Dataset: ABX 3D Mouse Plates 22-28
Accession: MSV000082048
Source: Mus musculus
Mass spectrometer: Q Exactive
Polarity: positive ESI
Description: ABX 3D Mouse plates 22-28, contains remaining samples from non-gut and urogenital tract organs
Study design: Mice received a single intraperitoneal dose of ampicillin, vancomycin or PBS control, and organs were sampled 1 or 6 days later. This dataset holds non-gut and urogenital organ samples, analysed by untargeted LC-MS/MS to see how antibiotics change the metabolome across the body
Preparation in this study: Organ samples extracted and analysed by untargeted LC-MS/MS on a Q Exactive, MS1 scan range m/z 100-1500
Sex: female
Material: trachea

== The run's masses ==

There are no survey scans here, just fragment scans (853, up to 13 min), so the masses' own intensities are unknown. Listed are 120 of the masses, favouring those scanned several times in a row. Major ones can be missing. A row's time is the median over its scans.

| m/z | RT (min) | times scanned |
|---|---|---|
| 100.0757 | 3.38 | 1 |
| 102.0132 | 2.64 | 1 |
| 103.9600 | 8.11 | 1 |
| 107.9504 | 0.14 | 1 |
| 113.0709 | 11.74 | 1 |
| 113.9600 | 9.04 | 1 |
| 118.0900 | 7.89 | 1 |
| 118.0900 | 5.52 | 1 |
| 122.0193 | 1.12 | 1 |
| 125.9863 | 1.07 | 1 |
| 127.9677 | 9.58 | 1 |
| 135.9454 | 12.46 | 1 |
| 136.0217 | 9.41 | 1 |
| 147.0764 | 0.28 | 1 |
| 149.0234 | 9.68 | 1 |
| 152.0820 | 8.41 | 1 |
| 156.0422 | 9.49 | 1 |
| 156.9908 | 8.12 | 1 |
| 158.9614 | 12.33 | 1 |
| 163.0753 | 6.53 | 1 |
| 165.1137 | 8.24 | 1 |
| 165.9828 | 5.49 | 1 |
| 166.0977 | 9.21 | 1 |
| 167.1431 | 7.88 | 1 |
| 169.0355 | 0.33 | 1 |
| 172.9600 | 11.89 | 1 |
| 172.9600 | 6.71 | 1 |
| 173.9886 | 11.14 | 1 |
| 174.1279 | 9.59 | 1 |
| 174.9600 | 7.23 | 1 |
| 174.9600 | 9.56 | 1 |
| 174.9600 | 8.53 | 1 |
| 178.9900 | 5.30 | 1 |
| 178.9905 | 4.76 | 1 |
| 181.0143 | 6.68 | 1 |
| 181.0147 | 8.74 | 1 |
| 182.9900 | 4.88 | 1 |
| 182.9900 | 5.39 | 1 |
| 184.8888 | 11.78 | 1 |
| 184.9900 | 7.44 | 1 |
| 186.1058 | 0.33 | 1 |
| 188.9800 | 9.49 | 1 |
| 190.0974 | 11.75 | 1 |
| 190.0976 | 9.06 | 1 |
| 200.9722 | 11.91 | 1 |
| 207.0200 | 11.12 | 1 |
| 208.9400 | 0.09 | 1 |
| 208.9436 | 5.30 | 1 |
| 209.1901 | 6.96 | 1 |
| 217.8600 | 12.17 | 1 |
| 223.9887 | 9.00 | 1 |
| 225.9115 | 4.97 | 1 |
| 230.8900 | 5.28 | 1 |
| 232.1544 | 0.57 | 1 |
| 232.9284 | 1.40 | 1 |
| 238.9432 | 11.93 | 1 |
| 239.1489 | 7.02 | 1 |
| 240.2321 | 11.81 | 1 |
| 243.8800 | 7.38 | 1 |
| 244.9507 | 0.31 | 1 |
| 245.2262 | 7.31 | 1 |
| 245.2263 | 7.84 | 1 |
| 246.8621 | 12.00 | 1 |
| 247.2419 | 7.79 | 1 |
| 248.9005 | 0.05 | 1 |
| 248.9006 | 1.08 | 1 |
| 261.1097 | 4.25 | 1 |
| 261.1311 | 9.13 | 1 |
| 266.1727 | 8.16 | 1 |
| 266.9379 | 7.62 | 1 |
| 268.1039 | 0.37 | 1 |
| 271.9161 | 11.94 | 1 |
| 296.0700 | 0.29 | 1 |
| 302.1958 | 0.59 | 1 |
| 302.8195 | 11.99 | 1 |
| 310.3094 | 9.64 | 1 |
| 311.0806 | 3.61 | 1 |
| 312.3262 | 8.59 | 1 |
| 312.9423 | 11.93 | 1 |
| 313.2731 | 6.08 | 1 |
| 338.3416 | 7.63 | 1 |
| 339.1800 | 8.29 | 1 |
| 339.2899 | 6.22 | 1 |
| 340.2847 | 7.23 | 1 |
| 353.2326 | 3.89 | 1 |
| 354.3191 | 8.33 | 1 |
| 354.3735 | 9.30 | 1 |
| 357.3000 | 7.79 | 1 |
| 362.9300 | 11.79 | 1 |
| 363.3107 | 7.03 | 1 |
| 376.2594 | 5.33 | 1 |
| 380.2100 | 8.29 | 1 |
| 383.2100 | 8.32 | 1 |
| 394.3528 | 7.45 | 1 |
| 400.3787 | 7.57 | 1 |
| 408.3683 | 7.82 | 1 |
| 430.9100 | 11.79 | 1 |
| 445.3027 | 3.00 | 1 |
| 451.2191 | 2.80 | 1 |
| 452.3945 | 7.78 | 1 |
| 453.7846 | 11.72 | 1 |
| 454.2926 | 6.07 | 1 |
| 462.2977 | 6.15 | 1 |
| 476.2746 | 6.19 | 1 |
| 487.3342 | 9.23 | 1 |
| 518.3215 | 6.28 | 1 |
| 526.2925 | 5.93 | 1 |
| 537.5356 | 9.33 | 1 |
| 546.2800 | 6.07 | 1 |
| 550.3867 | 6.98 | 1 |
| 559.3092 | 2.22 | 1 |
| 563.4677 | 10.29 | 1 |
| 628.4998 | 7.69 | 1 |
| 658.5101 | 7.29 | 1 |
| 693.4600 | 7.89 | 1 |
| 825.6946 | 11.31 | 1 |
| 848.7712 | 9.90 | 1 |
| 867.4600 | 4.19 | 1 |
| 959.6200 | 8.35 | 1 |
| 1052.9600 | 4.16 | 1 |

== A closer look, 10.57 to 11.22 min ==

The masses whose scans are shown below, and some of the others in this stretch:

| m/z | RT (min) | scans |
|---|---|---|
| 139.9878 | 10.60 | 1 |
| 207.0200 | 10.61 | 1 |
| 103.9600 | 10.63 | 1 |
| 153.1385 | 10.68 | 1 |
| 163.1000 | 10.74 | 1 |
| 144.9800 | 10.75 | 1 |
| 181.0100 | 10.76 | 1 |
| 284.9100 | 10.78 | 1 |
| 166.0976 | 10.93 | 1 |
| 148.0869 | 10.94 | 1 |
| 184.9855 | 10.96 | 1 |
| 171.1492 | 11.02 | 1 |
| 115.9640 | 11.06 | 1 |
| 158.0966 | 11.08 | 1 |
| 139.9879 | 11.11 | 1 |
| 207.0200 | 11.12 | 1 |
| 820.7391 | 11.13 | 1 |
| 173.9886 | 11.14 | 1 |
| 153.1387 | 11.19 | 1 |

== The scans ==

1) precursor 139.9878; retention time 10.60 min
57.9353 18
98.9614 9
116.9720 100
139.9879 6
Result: Likely inorganic or metal-containing ion. Estimated probability 0.80.

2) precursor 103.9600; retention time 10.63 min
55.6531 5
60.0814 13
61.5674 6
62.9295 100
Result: Likely inorganic or metal-containing ion. This scan alone may not settle the call. Estimated probability 0.78.

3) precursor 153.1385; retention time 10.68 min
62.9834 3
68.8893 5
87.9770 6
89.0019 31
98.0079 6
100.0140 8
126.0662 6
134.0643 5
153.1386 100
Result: Best ion formula, uncertain: C9H17N2+. This scan alone may not settle the call.

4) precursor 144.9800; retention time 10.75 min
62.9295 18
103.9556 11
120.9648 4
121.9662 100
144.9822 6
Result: Likely inorganic or metal-containing ion. This scan alone may not settle the call. Estimated probability 0.78.

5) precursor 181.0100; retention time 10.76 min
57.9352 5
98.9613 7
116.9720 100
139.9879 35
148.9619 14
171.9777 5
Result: Likely inorganic or metal-containing ion. Estimated probability 0.80.

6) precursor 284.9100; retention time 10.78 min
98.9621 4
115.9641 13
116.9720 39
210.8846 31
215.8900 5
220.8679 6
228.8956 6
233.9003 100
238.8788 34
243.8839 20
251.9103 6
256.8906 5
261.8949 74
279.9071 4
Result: Likely inorganic or metal-containing ion. Estimated probability 0.80.

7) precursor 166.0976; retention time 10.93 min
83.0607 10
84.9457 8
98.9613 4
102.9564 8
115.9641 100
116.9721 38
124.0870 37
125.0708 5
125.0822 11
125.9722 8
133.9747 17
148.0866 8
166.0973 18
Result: Best ion formula, uncertain: C8H12N3O+. This scan alone may not settle the call. Much of the strong signal is not assigned to this ion.

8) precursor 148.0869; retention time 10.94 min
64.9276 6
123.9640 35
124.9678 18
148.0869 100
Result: Best ion formula, uncertain: C8H10N3+. This scan alone may not settle the call.

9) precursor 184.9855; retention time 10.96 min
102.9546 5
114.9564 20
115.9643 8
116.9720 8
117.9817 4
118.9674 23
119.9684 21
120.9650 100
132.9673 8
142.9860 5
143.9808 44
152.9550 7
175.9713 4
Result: Likely inorganic or metal-containing ion. Estimated probability 0.80.

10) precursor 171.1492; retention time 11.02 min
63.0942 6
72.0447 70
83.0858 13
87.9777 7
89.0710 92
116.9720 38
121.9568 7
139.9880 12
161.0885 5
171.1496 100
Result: Tentatively 3-Cyclohexyl-1,1-dimethylurea, CN(C)C(=O)NC1CCCCC1 (C9H18N2O, [M+H]+). Estimated probability 0.56.
Chance of each structure for C9H18N2O [M+H]+:
3-Cyclohexyl-1,1-dimethylurea, CN(C)C(=O)NC1CCCCC1: 56%
none of these: 44%
Assigned peaks:
m/z 171.1496 C9H19N2O+ precursor
m/z 89.0710 C3H9N2O+ (loss of C6H10)
m/z 83.0858 C6H11+ (loss of C3H8N2O)
m/z 72.0447 C3H6NO+ (loss of C6H13N)

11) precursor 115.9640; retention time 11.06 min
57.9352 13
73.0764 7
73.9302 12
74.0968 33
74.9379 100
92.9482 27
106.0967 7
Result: Likely inorganic or metal-containing ion. Estimated probability 0.80.

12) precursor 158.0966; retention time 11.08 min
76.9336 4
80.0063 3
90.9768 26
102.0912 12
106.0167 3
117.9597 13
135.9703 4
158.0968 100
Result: Likely inorganic or metal-containing ion. This scan alone may not settle the call. Estimated probability 0.78.

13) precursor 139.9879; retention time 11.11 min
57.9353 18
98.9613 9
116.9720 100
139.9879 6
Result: Likely inorganic or metal-containing ion. Estimated probability 0.80.

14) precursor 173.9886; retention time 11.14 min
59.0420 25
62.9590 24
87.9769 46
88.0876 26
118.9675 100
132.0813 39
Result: Unassigned.

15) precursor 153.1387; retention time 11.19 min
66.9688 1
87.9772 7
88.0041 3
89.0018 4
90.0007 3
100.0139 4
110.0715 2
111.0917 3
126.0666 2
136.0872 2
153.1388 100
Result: Ion formula C9H17N2+; adduct and structure open. This scan alone may not settle the call.

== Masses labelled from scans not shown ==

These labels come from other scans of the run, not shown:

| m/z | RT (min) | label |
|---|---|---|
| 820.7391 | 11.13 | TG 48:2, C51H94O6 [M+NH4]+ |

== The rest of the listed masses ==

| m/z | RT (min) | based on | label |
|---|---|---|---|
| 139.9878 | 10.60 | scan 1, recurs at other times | probably an inorganic or metal-containing ion (perhaps background, or a peak's tail) |
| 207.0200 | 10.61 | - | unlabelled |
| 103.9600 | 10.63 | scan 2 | probably an inorganic or metal-containing ion |
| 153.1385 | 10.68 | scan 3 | tentatively C9H17N2+ |
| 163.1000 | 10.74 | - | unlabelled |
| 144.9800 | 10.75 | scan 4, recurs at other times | probably an inorganic or metal-containing ion (perhaps background, or a peak's tail) |
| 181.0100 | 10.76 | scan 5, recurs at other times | probably an inorganic or metal-containing ion (perhaps background, or a peak's tail) |
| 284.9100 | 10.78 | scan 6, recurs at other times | probably an inorganic or metal-containing ion (perhaps background, or a peak's tail) |
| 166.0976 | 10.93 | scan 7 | tentatively C8H12N3O+ (the spectrum may be mixed) |
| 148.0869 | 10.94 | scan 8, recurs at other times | tentatively C8H10N3+ (perhaps background, or a peak's tail) |
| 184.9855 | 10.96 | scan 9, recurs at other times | probably an inorganic or metal-containing ion (perhaps background, or a peak's tail) |
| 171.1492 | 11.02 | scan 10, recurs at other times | tentatively 3-Cyclohexyl-1,1-dimethylurea, C9H18N2O [M+H]+ (perhaps background, or a peak's tail) |
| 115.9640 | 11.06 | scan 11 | probably an inorganic or metal-containing ion |
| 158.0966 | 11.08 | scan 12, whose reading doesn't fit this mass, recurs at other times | unlabelled (perhaps background, or a peak's tail) |
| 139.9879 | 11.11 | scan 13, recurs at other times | probably an inorganic or metal-containing ion (perhaps background, or a peak's tail) |
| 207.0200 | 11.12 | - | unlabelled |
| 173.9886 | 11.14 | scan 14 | unlabelled |
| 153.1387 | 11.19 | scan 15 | probably C9H17N2+ |